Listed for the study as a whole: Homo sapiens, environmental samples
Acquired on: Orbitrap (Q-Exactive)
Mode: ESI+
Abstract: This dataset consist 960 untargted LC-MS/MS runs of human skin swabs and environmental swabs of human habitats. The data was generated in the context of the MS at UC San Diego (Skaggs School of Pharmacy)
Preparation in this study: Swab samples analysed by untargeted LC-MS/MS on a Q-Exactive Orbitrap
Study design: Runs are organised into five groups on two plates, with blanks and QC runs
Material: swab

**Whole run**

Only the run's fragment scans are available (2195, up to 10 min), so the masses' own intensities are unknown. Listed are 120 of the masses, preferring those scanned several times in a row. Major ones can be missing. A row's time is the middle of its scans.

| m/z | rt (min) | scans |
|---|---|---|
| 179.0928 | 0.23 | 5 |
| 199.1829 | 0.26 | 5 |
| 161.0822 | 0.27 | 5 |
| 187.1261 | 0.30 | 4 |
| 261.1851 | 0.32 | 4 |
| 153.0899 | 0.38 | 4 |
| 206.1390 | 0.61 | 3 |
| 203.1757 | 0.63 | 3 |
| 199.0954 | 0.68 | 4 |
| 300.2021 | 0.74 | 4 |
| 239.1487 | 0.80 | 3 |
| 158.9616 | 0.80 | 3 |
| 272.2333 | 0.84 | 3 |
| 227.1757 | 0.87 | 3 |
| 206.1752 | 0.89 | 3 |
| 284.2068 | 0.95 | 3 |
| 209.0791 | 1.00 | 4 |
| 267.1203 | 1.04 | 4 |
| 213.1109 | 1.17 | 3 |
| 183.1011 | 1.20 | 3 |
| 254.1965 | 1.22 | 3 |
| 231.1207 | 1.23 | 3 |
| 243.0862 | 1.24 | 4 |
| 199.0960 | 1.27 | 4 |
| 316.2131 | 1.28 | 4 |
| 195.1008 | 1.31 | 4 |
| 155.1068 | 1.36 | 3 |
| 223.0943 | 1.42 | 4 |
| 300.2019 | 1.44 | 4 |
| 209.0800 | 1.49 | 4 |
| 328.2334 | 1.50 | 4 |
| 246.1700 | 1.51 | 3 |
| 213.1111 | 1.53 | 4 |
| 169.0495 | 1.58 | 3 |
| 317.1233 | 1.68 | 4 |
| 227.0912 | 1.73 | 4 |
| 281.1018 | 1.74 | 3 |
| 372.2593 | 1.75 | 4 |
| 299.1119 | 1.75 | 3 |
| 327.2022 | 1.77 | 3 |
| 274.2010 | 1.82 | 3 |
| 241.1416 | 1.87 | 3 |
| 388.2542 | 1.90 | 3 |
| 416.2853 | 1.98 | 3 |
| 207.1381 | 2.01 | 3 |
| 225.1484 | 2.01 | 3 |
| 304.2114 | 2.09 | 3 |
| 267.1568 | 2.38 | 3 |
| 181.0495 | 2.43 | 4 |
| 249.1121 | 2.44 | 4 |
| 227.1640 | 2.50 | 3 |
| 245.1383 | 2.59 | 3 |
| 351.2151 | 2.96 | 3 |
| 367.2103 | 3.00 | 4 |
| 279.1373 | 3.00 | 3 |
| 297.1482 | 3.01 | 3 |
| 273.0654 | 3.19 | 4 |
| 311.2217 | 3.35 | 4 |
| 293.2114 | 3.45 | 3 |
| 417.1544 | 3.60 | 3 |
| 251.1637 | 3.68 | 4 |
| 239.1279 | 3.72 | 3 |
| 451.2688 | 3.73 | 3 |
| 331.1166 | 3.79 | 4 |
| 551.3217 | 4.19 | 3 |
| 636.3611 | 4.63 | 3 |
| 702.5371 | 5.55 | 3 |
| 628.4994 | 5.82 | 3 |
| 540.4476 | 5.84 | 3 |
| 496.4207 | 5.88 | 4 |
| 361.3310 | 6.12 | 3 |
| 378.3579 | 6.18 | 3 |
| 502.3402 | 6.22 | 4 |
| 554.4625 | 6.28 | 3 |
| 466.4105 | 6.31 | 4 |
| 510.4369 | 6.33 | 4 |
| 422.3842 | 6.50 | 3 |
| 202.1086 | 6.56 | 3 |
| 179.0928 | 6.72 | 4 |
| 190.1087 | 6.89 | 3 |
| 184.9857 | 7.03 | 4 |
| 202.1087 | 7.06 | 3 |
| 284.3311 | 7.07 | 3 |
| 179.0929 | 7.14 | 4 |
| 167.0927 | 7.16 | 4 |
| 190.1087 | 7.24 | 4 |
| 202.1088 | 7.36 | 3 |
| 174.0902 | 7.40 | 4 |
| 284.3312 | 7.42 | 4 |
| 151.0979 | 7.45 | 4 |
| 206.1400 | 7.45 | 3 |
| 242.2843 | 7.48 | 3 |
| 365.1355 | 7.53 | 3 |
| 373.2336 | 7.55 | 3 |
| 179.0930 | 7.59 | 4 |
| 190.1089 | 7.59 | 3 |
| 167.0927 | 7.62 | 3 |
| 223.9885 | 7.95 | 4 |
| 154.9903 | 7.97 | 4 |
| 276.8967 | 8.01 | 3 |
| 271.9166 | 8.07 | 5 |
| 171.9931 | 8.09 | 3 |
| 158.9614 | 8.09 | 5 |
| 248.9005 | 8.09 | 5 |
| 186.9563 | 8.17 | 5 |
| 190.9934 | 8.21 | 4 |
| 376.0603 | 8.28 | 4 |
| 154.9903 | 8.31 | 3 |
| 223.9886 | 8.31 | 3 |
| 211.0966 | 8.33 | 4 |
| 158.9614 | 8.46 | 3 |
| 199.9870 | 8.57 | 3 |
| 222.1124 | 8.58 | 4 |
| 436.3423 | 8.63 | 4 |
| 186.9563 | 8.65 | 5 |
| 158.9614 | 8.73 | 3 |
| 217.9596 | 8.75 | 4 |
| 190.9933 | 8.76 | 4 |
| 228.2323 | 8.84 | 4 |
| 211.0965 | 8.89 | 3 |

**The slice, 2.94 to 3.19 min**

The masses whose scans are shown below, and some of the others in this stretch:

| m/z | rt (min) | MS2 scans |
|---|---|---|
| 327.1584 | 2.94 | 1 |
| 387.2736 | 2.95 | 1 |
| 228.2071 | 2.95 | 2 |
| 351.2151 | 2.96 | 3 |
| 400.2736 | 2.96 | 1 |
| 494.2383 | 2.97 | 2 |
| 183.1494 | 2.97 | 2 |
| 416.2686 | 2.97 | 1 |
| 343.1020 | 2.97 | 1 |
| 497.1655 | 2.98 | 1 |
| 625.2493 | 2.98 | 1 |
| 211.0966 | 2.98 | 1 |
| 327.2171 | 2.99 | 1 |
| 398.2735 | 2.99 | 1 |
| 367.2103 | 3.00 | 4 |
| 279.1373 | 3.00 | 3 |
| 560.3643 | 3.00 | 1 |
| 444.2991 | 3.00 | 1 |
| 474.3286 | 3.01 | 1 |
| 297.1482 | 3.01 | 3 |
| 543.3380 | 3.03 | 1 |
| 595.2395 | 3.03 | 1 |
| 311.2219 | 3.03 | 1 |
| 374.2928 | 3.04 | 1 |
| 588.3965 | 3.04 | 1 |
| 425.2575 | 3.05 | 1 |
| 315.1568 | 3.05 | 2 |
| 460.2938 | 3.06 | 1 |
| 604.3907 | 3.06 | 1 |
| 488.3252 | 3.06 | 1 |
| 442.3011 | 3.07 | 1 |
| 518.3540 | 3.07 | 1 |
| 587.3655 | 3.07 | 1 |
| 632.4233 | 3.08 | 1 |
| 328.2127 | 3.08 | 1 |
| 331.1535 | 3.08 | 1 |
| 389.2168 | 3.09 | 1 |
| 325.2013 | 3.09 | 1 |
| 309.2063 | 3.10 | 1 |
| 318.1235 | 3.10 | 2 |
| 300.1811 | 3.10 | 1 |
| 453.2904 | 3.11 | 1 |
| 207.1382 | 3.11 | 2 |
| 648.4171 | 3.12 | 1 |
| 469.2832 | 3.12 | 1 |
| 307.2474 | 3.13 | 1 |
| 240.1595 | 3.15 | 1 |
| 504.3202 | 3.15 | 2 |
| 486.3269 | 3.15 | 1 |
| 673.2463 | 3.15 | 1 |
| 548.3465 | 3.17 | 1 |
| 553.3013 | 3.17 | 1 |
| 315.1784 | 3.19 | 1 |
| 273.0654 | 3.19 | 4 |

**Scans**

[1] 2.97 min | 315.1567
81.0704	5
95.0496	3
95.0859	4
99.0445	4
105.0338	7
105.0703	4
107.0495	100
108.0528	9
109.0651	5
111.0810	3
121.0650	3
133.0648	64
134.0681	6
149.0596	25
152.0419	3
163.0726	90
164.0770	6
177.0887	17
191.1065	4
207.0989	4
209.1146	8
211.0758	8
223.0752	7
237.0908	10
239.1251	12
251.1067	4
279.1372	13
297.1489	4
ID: By mass alone: 107.0495 C7H7O+, 81.0704 C6H9+. Ranked ion formulas (unconfirmed): C17H24NaO4+, score 0.09. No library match.

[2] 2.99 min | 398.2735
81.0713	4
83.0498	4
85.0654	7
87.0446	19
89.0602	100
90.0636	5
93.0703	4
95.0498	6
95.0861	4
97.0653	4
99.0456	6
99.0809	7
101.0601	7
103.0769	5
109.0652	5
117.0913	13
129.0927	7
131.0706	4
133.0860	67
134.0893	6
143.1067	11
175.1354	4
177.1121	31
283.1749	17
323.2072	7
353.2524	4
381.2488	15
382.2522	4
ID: Ion C18H40NO8+, likely [M+NH4]+ of C18H36O8; structure open.
Peak formulas, by exact mass:
85.0654 = C5H9O+
87.0446 = C4H7O2+
89.0602 = C4H9O2+
95.0498 = C6H7O+
95.0861 = C7H11+
97.0653 = C6H9O+
99.0809 = C6H11O+
101.0601 = C5H9O2+
109.0652 = C7H9O+
117.0913 = C6H13O2+
131.0706 = C6H11O3+
133.0860 = C6H13O3+
143.1067 = C8H15O2+
177.1121 = C8H17O4+
283.1749 = C12H27O7+ (C6H13NO lost)
323.2072 = C15H31O7+ (C3H9NO lost)
353.2524 = C17H37O7+ (CH3NO lost)
381.2488 = C18H37O8+ (NH3 lost)

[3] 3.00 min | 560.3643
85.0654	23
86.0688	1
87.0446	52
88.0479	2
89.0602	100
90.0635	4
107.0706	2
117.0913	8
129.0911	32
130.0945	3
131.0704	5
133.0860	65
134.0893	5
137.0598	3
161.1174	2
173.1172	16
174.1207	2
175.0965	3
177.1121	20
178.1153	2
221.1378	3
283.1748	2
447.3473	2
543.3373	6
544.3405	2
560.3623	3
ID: Ion C25H54NO12+, likely [M+NH4]+ of C25H50O12; structure open. Likely class: Organooxygen compounds.
Structure candidates for C25H50O12 [M+NH4]+, most likely first:
C=CCOCCOCCOCCOCCOCCOCCOCCOCCOCCOCCOCCO: 44%
CC(C)(C)OC(=O)CCOCCOCCOCCOCCOCCOCCOCCOCCOCCO: 5%
C=C(C)OCCOCCOCCOCCOCCOCCOCCOCCOCCOCCOCCO (in silico): 3%
none of these: 48%
Peak formulas, by exact mass:
85.0654 = C5H9O+
87.0446 = C4H7O2+
89.0602 = C4H9O2+
117.0913 = C6H13O2+
129.0911 = C7H13O2+
131.0704 = C6H11O3+
133.0860 = C6H13O3+
173.1172 = C9H17O3+
177.1121 = C8H17O4+
543.3373 = C25H51O12+ (NH3 lost)
560.3623 = C25H54NO12+ precursor

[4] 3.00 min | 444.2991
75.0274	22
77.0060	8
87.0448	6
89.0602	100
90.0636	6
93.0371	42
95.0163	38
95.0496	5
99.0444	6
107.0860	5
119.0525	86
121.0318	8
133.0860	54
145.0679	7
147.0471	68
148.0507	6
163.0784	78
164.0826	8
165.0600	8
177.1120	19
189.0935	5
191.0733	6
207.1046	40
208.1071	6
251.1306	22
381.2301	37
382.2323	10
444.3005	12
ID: By mass alone: 133.0860 C6H13O3+, 107.0860 C8H11+, 99.0444 C5H7O2+, 95.0496 C6H7O+, 89.0602 C4H9O2+, 87.0448 C4H7O2+. No formula scored well. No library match.

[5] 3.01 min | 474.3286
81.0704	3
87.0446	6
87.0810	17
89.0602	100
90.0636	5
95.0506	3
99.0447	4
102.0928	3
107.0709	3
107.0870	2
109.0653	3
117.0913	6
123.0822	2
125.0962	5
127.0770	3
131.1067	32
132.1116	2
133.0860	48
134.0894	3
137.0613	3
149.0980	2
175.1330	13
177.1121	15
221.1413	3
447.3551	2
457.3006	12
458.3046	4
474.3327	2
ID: Ion C21H48NO10+, likely [M+NH4]+ of C21H44O10; structure open.
Structure candidates for C21H44O10 [M+NH4]+, most likely first:
CCCOCCOCCOCCOCCOCCOCCOCCOCCOCCO: 44%
CC(C)OCCOCCOCCOCCOCCOCCOCCOCCOCCO: 14%
CC(C)C(O)COCCOCCOCCOCCOCCOCCOCCOCCO: 4%
none of these: 38%
Peak formulas, by exact mass:
87.0446 = C4H7O2+
87.0810 = C5H11O+
89.0602 = C4H9O2+
117.0913 = C6H13O2+
125.0962 = C8H13O+
131.1067 = C7H15O2+
133.0860 = C6H13O3+
175.1330 = C9H19O3+
177.1121 = C8H17O4+
457.3006 = C21H45O10+ (NH3 lost)
474.3327 = C21H48NO10+ precursor

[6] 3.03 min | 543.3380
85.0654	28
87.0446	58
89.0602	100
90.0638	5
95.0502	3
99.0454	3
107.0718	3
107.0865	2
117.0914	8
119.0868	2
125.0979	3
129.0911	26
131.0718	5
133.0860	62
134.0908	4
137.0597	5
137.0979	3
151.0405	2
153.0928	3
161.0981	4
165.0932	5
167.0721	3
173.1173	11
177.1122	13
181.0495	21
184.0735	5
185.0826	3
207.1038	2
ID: Elutes with scan 3, and together they fit one molecule, C25H50O12, as [M+NH4]+ there and [M+H]+ here. That would make the ion C25H51O12+.
Peak formulas, by exact mass:
85.0654 = C5H9O+
87.0446 = C4H7O2+
89.0602 = C4H9O2+
117.0914 = C6H13O2+
129.0911 = C7H13O2+
133.0860 = C6H13O3+
137.0597 = C8H9O2+
173.1173 = C9H17O3+
177.1122 = C8H17O4+
181.0495 = C9H9O4+

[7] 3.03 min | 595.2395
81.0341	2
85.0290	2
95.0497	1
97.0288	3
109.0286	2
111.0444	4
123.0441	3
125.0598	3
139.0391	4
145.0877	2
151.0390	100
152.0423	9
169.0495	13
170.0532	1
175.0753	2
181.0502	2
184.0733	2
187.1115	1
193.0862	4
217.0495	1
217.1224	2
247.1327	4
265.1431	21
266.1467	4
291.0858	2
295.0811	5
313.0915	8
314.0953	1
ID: Ion formula probably C29H39O13+.
Peak formulas, by exact mass:
111.0444 = C6H7O2+
139.0391 = C7H7O3+
151.0390 = C8H7O3+
169.0495 = C8H9O4+
193.0862 = C11H13O3+
247.1327 = C15H19O3+
265.1431 = C15H21O4+
295.0811 = C14H15O7+
313.0915 = C14H17O8+

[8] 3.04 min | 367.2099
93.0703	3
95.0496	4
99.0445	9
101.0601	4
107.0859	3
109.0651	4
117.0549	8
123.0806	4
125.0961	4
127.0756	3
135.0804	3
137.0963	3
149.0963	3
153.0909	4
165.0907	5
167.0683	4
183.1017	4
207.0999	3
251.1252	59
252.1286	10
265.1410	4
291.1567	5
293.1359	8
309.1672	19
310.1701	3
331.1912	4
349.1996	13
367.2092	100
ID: Likely magnesium adduct ion: MgC16H36O5Cl+.

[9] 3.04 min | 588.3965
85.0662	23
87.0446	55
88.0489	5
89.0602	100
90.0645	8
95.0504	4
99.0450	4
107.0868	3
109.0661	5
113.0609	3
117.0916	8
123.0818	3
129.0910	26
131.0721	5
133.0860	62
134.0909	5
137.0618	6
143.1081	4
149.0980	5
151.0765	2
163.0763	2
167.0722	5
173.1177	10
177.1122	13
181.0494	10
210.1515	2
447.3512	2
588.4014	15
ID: Ion formula probably C27H58NO12+. The call may need more than this one scan.
Peak formulas, by exact mass:
87.0446 = C4H7O2+
89.0602 = C4H9O2+
117.0916 = C6H13O2+
129.0910 = C7H13O2+
133.0860 = C6H13O3+
173.1177 = C9H17O3+
177.1122 = C8H17O4+
181.0494 = C9H9O4+
588.4014 = C27H58NO12+ precursor

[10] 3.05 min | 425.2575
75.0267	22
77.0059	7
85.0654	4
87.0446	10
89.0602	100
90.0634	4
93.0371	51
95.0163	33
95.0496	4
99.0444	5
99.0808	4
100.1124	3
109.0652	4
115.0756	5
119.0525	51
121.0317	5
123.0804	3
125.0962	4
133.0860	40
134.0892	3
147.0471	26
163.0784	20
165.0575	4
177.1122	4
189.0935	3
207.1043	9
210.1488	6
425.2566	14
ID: Ranked ion formulas (unconfirmed): C20H41O7S+, score 0.59. The first would be C20H40O7S as [M+H]+. If C20H41O7S+: fragment formulas: 207.1043 C9H19O3S+, 177.1122 C8H17O4+, 163.0784 C7H15O2S+, 147.0471 C6H11O2S+, 133.0860 C6H13O3+, 121.0317 C4H9O2S+, 119.0525 C5H11OS+, 115.0756 C6H11O2+, 109.0652 C7H9O+, 99.0444 C5H7O2+, 95.0163 C2H7O2S+, 93.0371 C3H9OS+, 89.0602 C4H9O2+, 87.0446 C4H7O2+, 77.0059 C2H5OS+, 75.0267 C3H7S+. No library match.

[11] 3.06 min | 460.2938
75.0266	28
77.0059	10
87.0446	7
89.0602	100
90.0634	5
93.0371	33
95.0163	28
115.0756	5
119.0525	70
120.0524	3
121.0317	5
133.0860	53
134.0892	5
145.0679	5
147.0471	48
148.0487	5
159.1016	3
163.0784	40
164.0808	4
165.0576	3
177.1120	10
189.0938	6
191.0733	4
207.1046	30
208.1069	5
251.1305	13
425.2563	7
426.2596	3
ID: By mass alone: 133.0860 C6H13O3+, 89.0602 C4H9O2+, 87.0446 C4H7O2+. No formula scored well. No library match.

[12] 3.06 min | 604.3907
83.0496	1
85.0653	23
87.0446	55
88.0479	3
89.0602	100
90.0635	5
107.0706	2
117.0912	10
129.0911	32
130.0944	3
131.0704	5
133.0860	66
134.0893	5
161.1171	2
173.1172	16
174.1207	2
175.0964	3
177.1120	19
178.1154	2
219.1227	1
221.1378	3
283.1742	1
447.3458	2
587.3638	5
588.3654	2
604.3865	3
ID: Tentatively C=CCOCCOCCOCCOCCOCCOCCOCCOCCOCCOCCOCCOCCO (C27H54O13, [M+NH4]+).
Structure candidates for C27H54O13 [M+NH4]+, most likely first:
C=CCOCCOCCOCCOCCOCCOCCOCCOCCOCCOCCOCCOCCO: 56%
none of these: 44%
Peak formulas, by exact mass:
85.0653 = C5H9O+
87.0446 = C4H7O2+
89.0602 = C4H9O2+
117.0912 = C6H13O2+
129.0911 = C7H13O2+
131.0704 = C6H11O3+
133.0860 = C6H13O3+
173.1172 = C9H17O3+
177.1120 = C8H17O4+
587.3638 = C27H55O13+ (NH3 lost)
604.3865 = C27H58NO13+ precursor

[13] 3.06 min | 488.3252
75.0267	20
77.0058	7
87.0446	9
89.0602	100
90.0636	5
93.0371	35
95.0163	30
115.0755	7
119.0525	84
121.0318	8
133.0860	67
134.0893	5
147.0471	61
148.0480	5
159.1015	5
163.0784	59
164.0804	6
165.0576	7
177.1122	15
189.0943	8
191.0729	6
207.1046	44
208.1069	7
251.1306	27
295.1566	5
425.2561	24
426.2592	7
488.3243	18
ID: By mass alone: 133.0860 C6H13O3+, 115.0755 C6H11O2+, 89.0602 C4H9O2+, 87.0446 C4H7O2+. No formula scored well. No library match.

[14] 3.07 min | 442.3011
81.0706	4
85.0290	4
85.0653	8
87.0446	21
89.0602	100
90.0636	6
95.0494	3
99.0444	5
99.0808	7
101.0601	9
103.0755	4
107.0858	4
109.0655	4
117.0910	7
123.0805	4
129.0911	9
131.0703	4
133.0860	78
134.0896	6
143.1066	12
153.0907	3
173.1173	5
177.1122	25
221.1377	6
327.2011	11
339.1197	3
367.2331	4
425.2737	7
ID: Ion C20H44NO9+, likely [M+NH4]+ of C20H40O9; structure open. This scan alone may not settle the call.
Structure candidates for C20H40O9 [M+NH4]+, most likely first:
C=CCOCCOCCOCCOCCOCCOCCOCCOCCOC: 35%
COCCOCCOCCOCCOCCOCCOCCC(=O)OC(C)(C)C: 3%
none of these: 62%
Peak formulas, by exact mass:
85.0290 = C4H5O2+
85.0653 = C5H9O+
87.0446 = C4H7O2+
89.0602 = C4H9O2+
99.0444 = C5H7O2+
99.0808 = C6H11O+
101.0601 = C5H9O2+
117.0910 = C6H13O2+
129.0911 = C7H13O2+
131.0703 = C6H11O3+
133.0860 = C6H13O3+
143.1066 = C8H15O2+
173.1173 = C9H17O3+
177.1122 = C8H17O4+
221.1377 = C10H21O5+
327.2011 = C14H31O8+ (C6H13NO lost)
425.2737 = C20H41O9+ (NH3 lost)

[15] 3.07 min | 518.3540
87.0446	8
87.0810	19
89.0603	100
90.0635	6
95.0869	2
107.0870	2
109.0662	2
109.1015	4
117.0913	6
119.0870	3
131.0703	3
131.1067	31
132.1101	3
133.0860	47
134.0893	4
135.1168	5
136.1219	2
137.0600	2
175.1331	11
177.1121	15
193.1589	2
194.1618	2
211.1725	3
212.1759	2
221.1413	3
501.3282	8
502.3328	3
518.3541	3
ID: Ion C23H52NO11+, likely [M+NH4]+ of C23H48O11; structure open. Likely class: Organooxygen compounds.
Structure candidates for C23H48O11 [M+NH4]+, most likely first:
CCCOCCOCCOCCOCCOCCOCCOCCOCCOCCOCCO: 22%
CC(C)OCCOCCOCCOCCOCCOCCOCCOCCOCCOCCO: 18%
none of these: 60%
Peak formulas, by exact mass:
87.0446 = C4H7O2+
87.0810 = C5H11O+
89.0603 = C4H9O2+
109.1015 = C8H13+
117.0913 = C6H13O2+
131.1067 = C7H15O2+
133.0860 = C6H13O3+
135.1168 = C10H15+
175.1331 = C9H19O3+
177.1121 = C8H17O4+
501.3282 = C23H49O11+ (NH3 lost)
518.3541 = C23H52NO11+ precursor

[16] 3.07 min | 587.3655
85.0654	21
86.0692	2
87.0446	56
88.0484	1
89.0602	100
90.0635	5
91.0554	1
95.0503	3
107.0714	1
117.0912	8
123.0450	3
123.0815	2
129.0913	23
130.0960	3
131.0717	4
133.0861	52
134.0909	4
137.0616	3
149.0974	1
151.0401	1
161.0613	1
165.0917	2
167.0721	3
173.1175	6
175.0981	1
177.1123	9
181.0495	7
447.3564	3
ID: Elutes with scan 12, and together they fit one molecule, C27H54O13, as [M+NH4]+ there and [M+H]+ here. So this ion is probably C27H55O13+.
Peak formulas, by exact mass:
85.0654 = C5H9O+
87.0446 = C4H7O2+
89.0602 = C4H9O2+
117.0912 = C6H13O2+
129.0913 = C7H13O2+
133.0861 = C6H13O3+
173.1175 = C9H17O3+
177.1123 = C8H17O4+
181.0495 = C9H9O4+

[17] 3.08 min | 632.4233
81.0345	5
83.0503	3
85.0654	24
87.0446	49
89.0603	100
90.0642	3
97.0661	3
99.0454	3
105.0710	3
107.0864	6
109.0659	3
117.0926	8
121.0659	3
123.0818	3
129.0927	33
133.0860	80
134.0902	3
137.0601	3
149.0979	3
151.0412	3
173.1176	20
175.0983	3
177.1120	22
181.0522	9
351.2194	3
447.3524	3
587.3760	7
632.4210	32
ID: By mass alone: 173.1176 C9H17O3+, 133.0860 C6H13O3+, 89.0603 C4H9O2+, 87.0446 C4H7O2+, 85.0654 C5H9O+. No formula scored well. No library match.

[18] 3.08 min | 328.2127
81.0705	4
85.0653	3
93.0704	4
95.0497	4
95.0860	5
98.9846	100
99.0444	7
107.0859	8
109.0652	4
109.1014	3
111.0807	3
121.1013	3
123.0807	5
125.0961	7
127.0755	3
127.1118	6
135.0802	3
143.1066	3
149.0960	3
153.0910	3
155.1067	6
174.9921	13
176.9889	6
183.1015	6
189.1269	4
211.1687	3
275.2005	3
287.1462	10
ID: Ion formula probably C17H30NO5+. Possibly formed in the source. Much of the strong signal is not assigned to this ion.

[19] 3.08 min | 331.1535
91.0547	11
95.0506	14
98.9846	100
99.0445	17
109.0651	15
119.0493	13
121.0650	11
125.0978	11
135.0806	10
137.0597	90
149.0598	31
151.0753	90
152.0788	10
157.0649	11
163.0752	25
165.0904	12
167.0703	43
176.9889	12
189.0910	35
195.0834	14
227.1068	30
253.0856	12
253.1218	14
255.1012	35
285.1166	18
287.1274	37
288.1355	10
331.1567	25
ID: Ion C19H23O5+, likely [M+H]+ of C19H22O5; structure open.
Peak formulas, by exact mass:
91.0547 = C7H7+
99.0445 = C5H7O2+
109.0651 = C7H9O+
119.0493 = C8H7O+
121.0650 = C8H9O+
135.0806 = C9H11O+ (C10H12O4 lost)
137.0597 = C8H9O2+ (C11H14O3 lost)
149.0598 = C9H9O2+ (C10H14O3 lost)
151.0753 = C9H11O2+ (C10H12O3 lost)
157.0649 = C11H9O+ (C8H14O4 lost)
163.0752 = C10H11O2+ (C9H12O3 lost)
165.0904 = C10H13O2+ (C9H10O3 lost)
167.0703 = C9H11O3+ (C10H12O2 lost)
189.0910 = C12H13O2+ (C7H10O3 lost)
227.1068 = C15H15O2+ (C4H8O3 lost)
253.0856 = C16H13O3+
253.1218 = C17H17O2+ (C2H6O3 lost)
255.1012 = C16H15O3+ (C3H8O2 lost)
287.1274 = C17H19O4+ (C2H4O lost)
331.1567 = C19H23O5+ precursor

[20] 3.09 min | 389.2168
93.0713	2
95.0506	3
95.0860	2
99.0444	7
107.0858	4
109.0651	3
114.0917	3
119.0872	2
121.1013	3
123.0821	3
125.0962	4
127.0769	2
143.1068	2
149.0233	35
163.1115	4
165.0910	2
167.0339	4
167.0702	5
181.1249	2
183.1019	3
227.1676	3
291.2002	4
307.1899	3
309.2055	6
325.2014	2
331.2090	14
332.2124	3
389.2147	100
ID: By mass alone: 143.1068 C8H15O2+, 125.0962 C8H13O+, 121.1013 C9H13+, 114.0917 C6H12NO+, 109.0651 C7H9O+, 107.0858 C8H11+, 99.0444 C5H7O2+, 95.0860 C7H11+. No formula scored well. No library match.

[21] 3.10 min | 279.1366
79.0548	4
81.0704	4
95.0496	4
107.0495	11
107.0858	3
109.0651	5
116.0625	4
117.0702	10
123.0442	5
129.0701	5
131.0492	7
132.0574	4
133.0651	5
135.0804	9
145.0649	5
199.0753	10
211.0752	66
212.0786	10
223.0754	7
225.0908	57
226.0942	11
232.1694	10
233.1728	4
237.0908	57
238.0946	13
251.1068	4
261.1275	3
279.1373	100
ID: Tentatively Oc1ccc2cc1Oc1ccc(cc1)CCC=CC=CC2 or a related isomer (C19H18O2, [M+H]+).
Structure candidates for C19H18O2 [M+H]+, most likely first:
Oc1ccc2cc1Oc1ccc(cc1)CCC=CC=CC2: 41%
Oc1ccc2cc1-c1cc(ccc1O)CCC=CC=CC2: 3%
none of these: 56%
Peak formulas, by exact mass:
79.0548 = C6H7+
81.0704 = C6H9+ (C13H10O2 lost)
95.0496 = C6H7O+ (C13H12O lost)
107.0495 = C7H7O+ (C12H12O lost)
107.0858 = C8H11+ (C11H8O2 lost)
109.0651 = C7H9O+ (C12H10O lost)
117.0702 = C9H9+ (C10H10O2 lost)
123.0442 = C7H7O2+ (C12H12 lost)
129.0701 = C10H9+ (C9H10O2 lost)
131.0492 = C9H7O+ (C10H12O lost)
133.0651 = C9H9O+ (C10H10O lost)
135.0804 = C9H11O+ (C10H8O lost)
145.0649 = C10H9O+ (C9H10O lost)
199.0753 = C13H11O2+ (C6H8 lost)
211.0752 = C14H11O2+ (C5H8 lost)
223.0754 = C15H11O2+ (C4H8 lost)
225.0908 = C15H13O2+ (C4H6 lost)
237.0908 = C16H13O2+ (C3H6 lost)
251.1068 = C17H15O2+ (C2H4 lost)
261.1275 = C19H17O+ (H2O lost)
279.1373 = C19H19O2+ precursor

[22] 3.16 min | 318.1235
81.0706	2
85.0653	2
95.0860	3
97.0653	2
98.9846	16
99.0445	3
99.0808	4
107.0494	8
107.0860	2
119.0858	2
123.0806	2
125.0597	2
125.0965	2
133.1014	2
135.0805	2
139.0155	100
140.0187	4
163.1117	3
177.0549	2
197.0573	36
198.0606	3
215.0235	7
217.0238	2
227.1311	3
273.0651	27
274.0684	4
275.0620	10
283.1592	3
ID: Losses from the precursor: C2H7N to 273.0651. By mass alone: 107.0494 C7H7O+. No formula scored well. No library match.

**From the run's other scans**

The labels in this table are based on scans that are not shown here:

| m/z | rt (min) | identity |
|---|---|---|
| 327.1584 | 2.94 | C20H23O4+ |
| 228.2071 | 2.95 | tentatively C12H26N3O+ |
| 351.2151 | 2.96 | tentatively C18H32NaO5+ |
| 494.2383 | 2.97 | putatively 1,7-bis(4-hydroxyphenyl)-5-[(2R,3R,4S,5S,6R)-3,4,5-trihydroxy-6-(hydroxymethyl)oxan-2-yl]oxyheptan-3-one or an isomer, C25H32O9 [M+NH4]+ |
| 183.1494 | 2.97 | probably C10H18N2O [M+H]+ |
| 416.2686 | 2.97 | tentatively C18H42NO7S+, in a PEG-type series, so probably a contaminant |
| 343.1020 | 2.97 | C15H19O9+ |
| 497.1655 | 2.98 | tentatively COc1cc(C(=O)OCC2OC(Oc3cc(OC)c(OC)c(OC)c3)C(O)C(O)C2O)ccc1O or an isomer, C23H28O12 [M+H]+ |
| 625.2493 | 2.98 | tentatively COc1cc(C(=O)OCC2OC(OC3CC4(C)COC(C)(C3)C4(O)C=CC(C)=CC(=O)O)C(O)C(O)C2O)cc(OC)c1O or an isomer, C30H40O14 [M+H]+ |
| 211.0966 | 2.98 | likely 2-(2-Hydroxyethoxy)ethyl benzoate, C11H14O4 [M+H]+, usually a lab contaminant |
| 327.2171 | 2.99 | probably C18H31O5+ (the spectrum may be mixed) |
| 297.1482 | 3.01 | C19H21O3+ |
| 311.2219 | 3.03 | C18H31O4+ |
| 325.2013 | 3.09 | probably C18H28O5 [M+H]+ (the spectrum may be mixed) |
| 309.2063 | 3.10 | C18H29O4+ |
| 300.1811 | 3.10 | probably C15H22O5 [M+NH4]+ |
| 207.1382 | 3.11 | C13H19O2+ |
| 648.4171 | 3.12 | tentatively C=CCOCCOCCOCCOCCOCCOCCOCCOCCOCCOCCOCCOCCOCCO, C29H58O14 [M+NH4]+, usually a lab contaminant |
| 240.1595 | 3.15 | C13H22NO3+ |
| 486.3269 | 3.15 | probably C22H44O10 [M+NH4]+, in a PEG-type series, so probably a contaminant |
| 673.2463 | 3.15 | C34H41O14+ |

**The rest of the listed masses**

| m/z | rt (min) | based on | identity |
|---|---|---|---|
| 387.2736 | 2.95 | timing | probably [2M+Na]+ of the molecule that gives 183.1494 (C10H18N2O) |
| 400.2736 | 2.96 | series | probably a PEG-type polymer or detergent, in a series 44.026 Da apart in neutral mass |
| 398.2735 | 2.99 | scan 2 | probably C18H36O8 [M+NH4]+, in a PEG-type series, so probably a contaminant |
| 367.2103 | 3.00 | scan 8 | probably a magnesium adduct ion |
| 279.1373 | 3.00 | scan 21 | tentatively Oc1ccc2cc1Oc1ccc(cc1)CCC=CC=CC2 or an isomer, C19H18O2 [M+H]+ |
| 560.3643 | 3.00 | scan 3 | probably C25H50O12 [M+NH4]+, in a PEG-type series, so probably a contaminant |
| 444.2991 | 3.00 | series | probably a PEG-type polymer or detergent, in a series 44.026 Da apart in neutral mass |
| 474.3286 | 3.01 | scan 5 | probably C21H44O10 [M+NH4]+ |
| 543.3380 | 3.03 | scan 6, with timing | probably [M+H]+ of the molecule that gives 560.3643 (C25H50O12), in a PEG-type series, so probably a contaminant |
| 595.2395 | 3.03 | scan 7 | tentatively C29H39O13+ |
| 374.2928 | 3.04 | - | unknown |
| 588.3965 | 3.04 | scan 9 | tentatively C27H58NO12+ |
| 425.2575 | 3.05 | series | probably a PEG-type polymer or detergent, in a series 44.026 Da apart in neutral mass |
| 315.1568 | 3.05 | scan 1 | unknown |
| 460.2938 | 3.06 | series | probably a PEG-type polymer or detergent, in a series 44.026 Da apart in neutral mass |
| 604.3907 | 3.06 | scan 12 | tentatively C=CCOCCOCCOCCOCCOCCOCCOCCOCCOCCOCCOCCOCCO, C27H54O13 [M+NH4]+, usually a lab contaminant |
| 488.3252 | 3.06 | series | probably a PEG-type polymer or detergent, in a series 44.026 Da apart in neutral mass |
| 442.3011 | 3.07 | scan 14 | probably C20H40O9 [M+NH4]+, in a PEG-type series, so probably a contaminant |
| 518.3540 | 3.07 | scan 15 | probably C23H48O11 [M+NH4]+ |
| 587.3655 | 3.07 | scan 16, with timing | probably [M+H]+ of the molecule that gives 604.3907 (tentatively C=CCOCCOCCOCCOCCOCCOCCOCCOCCOCCOCCOCCOCCO), usually a lab contaminant |
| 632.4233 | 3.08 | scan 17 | unknown |
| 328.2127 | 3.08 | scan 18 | tentatively C17H30NO5+ (the spectrum may be mixed) |
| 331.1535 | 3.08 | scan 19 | probably C19H22O5 [M+H]+ |
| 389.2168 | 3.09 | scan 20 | unknown |
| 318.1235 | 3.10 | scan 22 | unknown |
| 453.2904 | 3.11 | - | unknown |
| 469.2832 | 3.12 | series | probably a PEG-type polymer or detergent, in a series 44.026 Da apart in neutral mass |
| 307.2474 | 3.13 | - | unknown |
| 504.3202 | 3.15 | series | probably a PEG-type polymer or detergent, in a series 44.026 Da apart in neutral mass |
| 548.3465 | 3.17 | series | probably a PEG-type polymer or detergent, in a series 44.026 Da apart in neutral mass |
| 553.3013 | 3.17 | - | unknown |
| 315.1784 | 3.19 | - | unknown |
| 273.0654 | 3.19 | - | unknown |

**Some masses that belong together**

- At 2.97 min, 2 masses probably come from one molecule, C10H18N2O: 183.1494 [M+H]+ and 387.2736 [2M+Na]+.
- At 3.00 min, 2 masses probably come from one molecule, C25H50O12, in a PEG-type series, so probably a contaminant: 560.3643 [M+NH4]+ and 543.3380 [M+H]+.
- At 3.06 min, 2 masses probably come from one molecule, tentatively C=CCOCCOCCOCCOCCOCCOCCOCCOCCOCCOCCOCCOCCO (C27H54O13), usually a lab contaminant: 604.3907 [M+NH4]+ and 587.3655 [M+H]+.